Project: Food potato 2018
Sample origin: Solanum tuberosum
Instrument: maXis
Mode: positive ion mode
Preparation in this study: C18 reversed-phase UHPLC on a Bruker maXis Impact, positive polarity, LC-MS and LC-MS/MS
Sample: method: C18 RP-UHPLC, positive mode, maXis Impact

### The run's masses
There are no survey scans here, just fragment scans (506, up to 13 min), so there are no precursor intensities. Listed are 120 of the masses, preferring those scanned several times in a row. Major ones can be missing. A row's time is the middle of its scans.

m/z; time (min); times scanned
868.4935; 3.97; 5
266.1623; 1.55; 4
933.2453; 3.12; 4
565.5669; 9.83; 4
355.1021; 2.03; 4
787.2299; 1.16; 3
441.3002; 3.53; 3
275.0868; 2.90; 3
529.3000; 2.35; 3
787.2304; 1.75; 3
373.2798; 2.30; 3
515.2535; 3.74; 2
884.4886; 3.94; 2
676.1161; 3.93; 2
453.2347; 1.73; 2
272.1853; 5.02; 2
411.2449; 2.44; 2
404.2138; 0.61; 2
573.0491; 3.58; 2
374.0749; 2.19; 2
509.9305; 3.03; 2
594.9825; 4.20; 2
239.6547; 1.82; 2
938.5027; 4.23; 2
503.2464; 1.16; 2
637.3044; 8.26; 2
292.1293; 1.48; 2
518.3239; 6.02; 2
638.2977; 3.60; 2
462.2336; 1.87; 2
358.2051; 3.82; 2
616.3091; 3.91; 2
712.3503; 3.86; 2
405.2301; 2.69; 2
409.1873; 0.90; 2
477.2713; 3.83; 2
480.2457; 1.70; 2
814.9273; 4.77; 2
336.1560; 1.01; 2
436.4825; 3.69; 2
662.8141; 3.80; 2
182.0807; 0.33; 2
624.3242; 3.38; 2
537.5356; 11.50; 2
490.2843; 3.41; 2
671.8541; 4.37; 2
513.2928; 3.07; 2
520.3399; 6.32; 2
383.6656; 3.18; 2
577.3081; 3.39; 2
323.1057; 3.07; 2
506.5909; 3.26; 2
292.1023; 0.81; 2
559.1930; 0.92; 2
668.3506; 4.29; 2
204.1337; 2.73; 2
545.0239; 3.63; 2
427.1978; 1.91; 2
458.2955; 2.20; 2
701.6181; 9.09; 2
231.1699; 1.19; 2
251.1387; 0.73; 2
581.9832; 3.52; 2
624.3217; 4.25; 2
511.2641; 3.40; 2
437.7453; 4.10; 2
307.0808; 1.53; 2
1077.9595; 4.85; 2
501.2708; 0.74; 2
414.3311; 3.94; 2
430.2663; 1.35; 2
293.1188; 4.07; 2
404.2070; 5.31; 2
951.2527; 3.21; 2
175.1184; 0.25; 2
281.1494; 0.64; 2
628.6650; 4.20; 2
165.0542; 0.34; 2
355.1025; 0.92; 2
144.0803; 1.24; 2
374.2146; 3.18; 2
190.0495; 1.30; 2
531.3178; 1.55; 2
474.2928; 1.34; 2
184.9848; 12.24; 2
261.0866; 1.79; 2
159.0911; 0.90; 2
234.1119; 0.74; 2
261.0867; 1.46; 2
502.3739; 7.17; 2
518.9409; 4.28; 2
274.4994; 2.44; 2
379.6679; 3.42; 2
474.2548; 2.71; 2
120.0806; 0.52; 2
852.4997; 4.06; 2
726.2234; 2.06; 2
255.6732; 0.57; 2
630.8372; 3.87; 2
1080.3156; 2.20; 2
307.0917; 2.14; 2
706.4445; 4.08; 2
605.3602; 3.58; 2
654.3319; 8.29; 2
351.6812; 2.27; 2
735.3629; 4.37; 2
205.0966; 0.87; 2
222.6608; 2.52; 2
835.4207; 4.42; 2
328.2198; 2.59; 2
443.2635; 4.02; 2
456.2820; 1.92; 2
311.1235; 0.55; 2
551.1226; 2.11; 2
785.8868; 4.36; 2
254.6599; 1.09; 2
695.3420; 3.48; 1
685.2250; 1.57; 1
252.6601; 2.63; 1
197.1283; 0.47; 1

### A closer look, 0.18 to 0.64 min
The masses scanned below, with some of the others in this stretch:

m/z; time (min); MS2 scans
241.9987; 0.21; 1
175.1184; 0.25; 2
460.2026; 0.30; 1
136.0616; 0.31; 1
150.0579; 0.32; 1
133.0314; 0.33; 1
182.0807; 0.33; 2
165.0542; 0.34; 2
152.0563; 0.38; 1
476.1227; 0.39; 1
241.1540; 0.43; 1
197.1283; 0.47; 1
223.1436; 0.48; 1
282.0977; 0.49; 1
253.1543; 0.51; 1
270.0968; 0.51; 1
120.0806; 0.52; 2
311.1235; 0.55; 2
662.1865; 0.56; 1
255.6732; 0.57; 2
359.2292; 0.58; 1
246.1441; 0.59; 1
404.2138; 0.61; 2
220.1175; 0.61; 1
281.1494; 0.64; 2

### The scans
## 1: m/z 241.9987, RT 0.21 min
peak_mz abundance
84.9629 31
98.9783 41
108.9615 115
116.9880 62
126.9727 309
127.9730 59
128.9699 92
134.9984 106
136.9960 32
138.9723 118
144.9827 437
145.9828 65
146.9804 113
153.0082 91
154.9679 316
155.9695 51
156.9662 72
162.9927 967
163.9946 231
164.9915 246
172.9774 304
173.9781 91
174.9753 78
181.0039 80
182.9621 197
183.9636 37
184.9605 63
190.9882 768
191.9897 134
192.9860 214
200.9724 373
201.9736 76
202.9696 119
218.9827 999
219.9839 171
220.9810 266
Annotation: Likely inorganic or metal-containing ion. Confidence 0.80.

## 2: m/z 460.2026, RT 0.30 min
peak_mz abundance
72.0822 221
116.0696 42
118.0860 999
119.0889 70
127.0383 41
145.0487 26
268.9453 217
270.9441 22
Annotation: Fragments with one fitting formula: 118.0860 C5H12NO2+. Ranked ion formulas (unconfirmed): C17H34NO13+ 0.28.

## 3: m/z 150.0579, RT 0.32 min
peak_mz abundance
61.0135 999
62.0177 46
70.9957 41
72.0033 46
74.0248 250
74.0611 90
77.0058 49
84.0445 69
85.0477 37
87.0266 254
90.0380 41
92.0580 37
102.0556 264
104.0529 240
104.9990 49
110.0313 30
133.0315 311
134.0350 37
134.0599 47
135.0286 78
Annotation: C5H11NO2S, seen as [M+H]+; assigned to Methionine, CSCCC(N)C(=O)O.

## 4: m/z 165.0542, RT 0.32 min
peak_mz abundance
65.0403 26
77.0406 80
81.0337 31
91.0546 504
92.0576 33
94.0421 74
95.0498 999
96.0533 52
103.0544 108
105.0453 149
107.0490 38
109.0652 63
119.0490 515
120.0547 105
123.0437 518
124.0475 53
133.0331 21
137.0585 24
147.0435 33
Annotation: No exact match. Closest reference: Tropic acid, O=C(O)C(CO)c1ccccc1 ([M+H-H2O]+ 149.0597), shifted by +15.9949 (+O). That gives C9H9O3+. The formula is firmer than the structure.
Assigned peaks:
91.0546 = C7H7+ (loss of C2H2O3)
95.0498 = C6H7O+ (loss of C3H2O2)
103.0544 = C8H7+ (loss of CH2O3)
109.0652 = C7H9O+ (loss of C2O2)
119.0490 = C8H7O+ (loss of CH2O2)
123.0437 = C7H7O2+ (loss of C2H2O)
147.0435 = C9H7O2+ (loss of H2O)

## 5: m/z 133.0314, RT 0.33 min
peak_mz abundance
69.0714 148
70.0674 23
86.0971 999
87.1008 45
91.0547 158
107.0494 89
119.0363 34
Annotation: Comes out with scan 3, and the two masses fit one molecule, C5H11NO2S, as [M+H]+ there and [M+H-NH3]+ here. Going by this scan only: Not annotated.

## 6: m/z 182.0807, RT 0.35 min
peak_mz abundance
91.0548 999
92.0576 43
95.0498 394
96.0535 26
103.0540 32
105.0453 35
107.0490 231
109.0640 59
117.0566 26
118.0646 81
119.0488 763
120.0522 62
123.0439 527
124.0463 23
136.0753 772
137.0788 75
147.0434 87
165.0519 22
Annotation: [M+H]+, C9H11NO3, NC(Cc1ccc(O)cc1)C(=O)O, Tyrosine [level 2] A positional isomer or stereoisomer could give the same spectrum.
Assigned peaks:
91.0548 = C7H7+ benzyl/tropylium
95.0498 = C6H7O+ (loss of C3H5NO2)
103.0540 = C8H7+ (loss of CH5NO3)
107.0490 = C7H7O+ hydroxybenzyl
109.0640 = C7H9O+ (loss of C2H3NO2)
118.0646 = C8H8N+ (loss of CH2O2 + H2O)
119.0488 = C8H7O+ (loss of CH5NO2)
123.0439 = C7H7O2+ (loss of C2H5NO)
136.0753 = C8H10NO+ tyrosine immonium
147.0434 = C9H7O2+ (loss of H2O + NH3)

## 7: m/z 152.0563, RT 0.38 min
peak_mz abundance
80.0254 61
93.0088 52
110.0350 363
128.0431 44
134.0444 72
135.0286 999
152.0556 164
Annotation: Composition C5H6N5O+; not identified further. This scan alone may not settle the call.

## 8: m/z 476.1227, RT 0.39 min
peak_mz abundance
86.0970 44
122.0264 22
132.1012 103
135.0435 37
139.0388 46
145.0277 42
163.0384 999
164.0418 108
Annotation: Composition C19H26NO11S+; not identified further. Confidence 0.97. Class: Carboxylic acids and derivatives.
Assigned peaks:
86.0970 = C5H12N+
132.1012 = C6H14NO2+
139.0388 = C7H7O3+
145.0277 = C9H5O2+
163.0384 = C9H7O3+

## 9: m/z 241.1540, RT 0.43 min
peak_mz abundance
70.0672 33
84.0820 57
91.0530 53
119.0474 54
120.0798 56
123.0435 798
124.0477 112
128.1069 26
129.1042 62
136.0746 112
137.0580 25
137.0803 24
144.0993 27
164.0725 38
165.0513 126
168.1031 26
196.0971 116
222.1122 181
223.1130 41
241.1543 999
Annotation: Composition C12H21N2O3+; not identified further. This scan alone may not settle the call. Confidence 0.93.
Assigned peaks:
123.0435 = C7H7O2+
136.0746 = C8H10NO+
196.0971 = C10H14NO3+ (loss of C2H7N)
241.1543 = precursor

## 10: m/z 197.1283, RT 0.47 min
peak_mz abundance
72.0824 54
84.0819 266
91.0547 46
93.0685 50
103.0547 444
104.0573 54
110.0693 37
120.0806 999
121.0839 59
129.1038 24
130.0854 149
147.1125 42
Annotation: [M+NH4]+ of C10H13NO2; a weak lead is Methyl l-phenylalaninate, COC(=O)C(N)Cc1ccccc1 or something close to it. Confidence 0.54.
Chance of each structure for C10H13NO2 [M+NH4]+:
0.43 Methyl l-phenylalaninate, COC(=O)C(N)Cc1ccccc1
0.04 N-(2-hydroxy-2-phenylethyl)acetamide, CC(=O)NCC(O)c1ccccc1
0.53 other
Assigned peaks:
91.0547 = C7H7+
103.0547 = C8H7+
130.0854 = C6H12NO2+ (loss of C4H5N)
147.1125 = C6H15N2O2+ (loss of C4H2)

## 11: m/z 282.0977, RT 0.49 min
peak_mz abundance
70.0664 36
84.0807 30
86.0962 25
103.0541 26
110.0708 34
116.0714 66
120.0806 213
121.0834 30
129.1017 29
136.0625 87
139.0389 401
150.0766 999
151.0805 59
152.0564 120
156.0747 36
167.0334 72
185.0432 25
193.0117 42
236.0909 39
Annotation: Fragments with one fitting formula: 116.0714 C5H10NO2+.

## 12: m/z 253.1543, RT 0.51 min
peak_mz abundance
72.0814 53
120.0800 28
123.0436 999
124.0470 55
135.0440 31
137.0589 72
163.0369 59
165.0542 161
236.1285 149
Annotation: Likely N-(4-aminobutyl)-3-(3,4-dihydroxyphenyl)propanimidic acid, NCCCCNC(=O)CCc1ccc(O)c(O)c1 (C13H20N2O3, [M+H]+). Confidence 0.73. Class: Phenols.
Chance of each structure for C13H20N2O3 [M+H]+:
0.73 N-(4-aminobutyl)-3-(3,4-dihydroxyphenyl)propanimidic acid, NCCCCNC(=O)CCc1ccc(O)c(O)c1
0.27 other
Assigned peaks:
72.0814 = C4H10N+
123.0436 = C7H7O2+
137.0589 = C8H9O2+
165.0542 = C9H9O3+ (loss of C4H12N2)
236.1285 = C13H18NO3+ (loss of NH3)

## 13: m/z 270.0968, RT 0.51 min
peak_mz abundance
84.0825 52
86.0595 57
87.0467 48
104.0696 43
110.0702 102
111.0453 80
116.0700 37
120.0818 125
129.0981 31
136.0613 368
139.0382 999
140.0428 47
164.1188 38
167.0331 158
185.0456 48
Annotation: Ion C12H16NO6+, likely [M+H]+ of C12H15NO6; structure open. Confidence 0.99.
Assigned peaks:
86.0595 = C4H8NO+
104.0696 = C4H10NO2+
136.0613 = C4H10NO4+
139.0382 = C7H7O3+
167.0331 = C8H7O4+

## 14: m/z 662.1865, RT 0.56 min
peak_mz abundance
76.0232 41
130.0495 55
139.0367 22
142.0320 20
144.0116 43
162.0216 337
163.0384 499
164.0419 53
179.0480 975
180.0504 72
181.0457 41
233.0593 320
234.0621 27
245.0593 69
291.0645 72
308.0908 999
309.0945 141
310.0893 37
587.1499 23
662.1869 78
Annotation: Composition C26H36N3O15S+; not identified further. Confidence 0.92.
Assigned peaks:
130.0495 = C5H8NO3+
144.0116 = C5H6NO2S+
162.0216 = C5H8NO3S+
163.0384 = C9H7O3+
181.0457 = C4H9N2O6+
662.1869 = precursor

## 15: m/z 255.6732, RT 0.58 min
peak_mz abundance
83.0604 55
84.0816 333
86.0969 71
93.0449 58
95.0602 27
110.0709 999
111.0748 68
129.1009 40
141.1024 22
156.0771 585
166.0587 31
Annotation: No annotation.

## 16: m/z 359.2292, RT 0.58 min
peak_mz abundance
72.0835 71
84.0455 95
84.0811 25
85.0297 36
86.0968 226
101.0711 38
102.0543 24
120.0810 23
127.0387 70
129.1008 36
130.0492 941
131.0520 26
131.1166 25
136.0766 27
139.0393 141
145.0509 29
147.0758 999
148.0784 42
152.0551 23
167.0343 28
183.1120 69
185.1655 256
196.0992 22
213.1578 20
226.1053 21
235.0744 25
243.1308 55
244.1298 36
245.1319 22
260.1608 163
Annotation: [M+H]+ of C16H30N4O5; a weak lead is Val-Ile-Gln, CCC(C)C(NC(=O)C(N)C(C)C)C(=O)NC(CCC(N)=O)C(=O)O or something close to it. Confidence 0.50. Class: Polypeptides.
Assigned peaks:
86.0968 = C5H12N+
127.0387 = C6H7O3+
130.0492 = C5H8NO3+
139.0393 = C7H7O3+
147.0758 = C5H11N2O3+
183.1120 = C9H15N2O2+
185.1655 = C10H21N2O+
260.1608 = C11H22N3O4+ (loss of C5H9NO)

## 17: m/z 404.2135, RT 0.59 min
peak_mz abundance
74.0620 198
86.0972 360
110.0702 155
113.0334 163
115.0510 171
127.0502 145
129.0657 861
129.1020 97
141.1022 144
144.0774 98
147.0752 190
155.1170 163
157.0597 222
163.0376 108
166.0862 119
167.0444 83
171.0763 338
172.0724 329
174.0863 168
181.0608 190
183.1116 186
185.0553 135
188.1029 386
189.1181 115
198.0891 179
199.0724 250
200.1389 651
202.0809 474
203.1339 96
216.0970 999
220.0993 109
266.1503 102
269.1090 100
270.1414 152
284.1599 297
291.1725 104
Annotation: Ion C16H30N5O7+, likely [M+H]+ of C16H29N5O7; structure open. Confidence 0.97.
Chance of each structure for C16H29N5O7 [M+H]+:
0.10 CCC(C)C(NC(=O)C(CC(N)=O)NC(=O)C(N)C(C)O)C(=O)NCC(=O)O (in silico)
0.06 CC(C)CC(NC(=O)C(CC(N)=O)NC(=O)C(N)C(C)O)C(=O)NCC(=O)O (in silico)
0.84 other
Assigned peaks:
86.0972 = C5H12N+
110.0702 = C5H8N3+
115.0510 = C4H7N2O2+
127.0502 = C5H7N2O2+
129.0657 = C5H9N2O2+
141.1022 = C7H13N2O+
144.0774 = C5H10N3O2+
155.1170 = C8H15N2O+
163.0376 = C7H5N3O2+•
166.0862 = C9H12NO2+
167.0444 = C7H7N2O3+
171.0763 = C7H11N2O3+
172.0724 = C6H10N3O3+
174.0863 = C6H12N3O3+
181.0608 = C8H9N2O3+
185.0553 = C7H9N2O4+
188.1029 = C7H14N3O3+
199.0724 = C8H11N2O4+
200.1389 = C9H18N3O2+
202.0809 = C7H12N3O4+
216.0970 = C8H14N3O4+
220.0993 = C15H12N2+•
266.1503 = C13H20N3O3+
269.1090 = C7H17N4O7+
270.1414 = C7H20N5O6+
284.1599 = C13H22N3O4+

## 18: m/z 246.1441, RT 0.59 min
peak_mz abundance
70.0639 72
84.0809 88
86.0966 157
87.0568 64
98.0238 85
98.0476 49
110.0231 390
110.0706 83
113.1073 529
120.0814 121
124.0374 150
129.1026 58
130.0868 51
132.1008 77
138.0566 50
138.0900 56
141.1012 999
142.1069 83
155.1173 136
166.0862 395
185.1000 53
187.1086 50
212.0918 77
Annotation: [M+H]+ of C10H19N3O4; a weak lead is Asn-Leu, CC(C)CC(NC(=O)C(N)CC(N)=O)C(=O)O or something close to it. Confidence 0.64.
Assigned peaks:
84.0809 = C5H10N+
86.0966 = C5H12N+
98.0238 = C4H4NO2+
110.0231 = C5H4NO2+
110.0706 = C5H8N3+
113.1073 = C6H13N2+
130.0868 = C6H12NO2+
132.1008 = C6H14NO2+
141.1012 = C7H13N2O+
155.1173 = C8H15N2O+ (loss of C2H5NO3)
166.0862 = C9H12NO2+
187.1086 = C8H15N2O3+ (loss of C2H5NO)

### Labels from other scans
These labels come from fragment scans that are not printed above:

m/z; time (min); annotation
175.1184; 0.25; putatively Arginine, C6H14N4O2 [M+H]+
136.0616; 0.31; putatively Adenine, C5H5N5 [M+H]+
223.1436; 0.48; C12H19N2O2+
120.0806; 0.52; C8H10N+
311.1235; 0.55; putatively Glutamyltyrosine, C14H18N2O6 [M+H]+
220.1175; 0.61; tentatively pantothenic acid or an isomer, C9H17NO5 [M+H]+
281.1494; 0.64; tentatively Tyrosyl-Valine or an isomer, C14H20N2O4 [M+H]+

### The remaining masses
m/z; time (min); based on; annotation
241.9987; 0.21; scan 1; probably an inorganic or metal-containing ion
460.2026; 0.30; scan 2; unknown
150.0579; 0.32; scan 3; likely Methionine, C5H11NO2S [M+H]+
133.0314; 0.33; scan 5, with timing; probably [M+H-NH3]+ of the molecule that gives 150.0579 (likely Methionine)
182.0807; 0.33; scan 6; putatively Tyrosine, C9H11NO3 [M+H]+
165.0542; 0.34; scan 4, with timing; probably [M+H-NH3]+ of the molecule that gives 182.0807 (putatively Tyrosine)
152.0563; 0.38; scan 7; probably C5H6N5O+
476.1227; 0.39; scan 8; C19H26NO11S+
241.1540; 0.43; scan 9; probably C12H21N2O3+
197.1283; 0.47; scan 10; tentatively Methyl l-phenylalaninate or an isomer, C10H13NO2 [M+NH4]+
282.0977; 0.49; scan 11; unknown
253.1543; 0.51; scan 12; likely N-(4-aminobutyl)-3-(3,4-dihydroxyphenyl)propanimidic acid, C13H20N2O3 [M+H]+
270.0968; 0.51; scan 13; probably C12H15NO6 [M+H]+
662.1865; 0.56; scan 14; C26H36N3O15S+
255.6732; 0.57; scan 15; unknown
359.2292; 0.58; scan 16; tentatively Val-Ile-Gln or an isomer, C16H30N4O5 [M+H]+
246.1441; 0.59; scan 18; tentatively Asn-Leu or an isomer, C10H19N3O4 [M+H]+
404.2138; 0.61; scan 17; probably C16H29N5O7 [M+H]+

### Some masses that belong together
- At 0.32 min, 2 masses probably come from one molecule, likely Methionine (C5H11NO2S): 150.0579 [M+H]+ and 133.0314 [M+H-NH3]+.
- At 0.33 min, 2 masses probably come from one molecule, putatively Tyrosine (C9H11NO3): 182.0807 [M+H]+ and 165.0542 [M+H-NH3]+.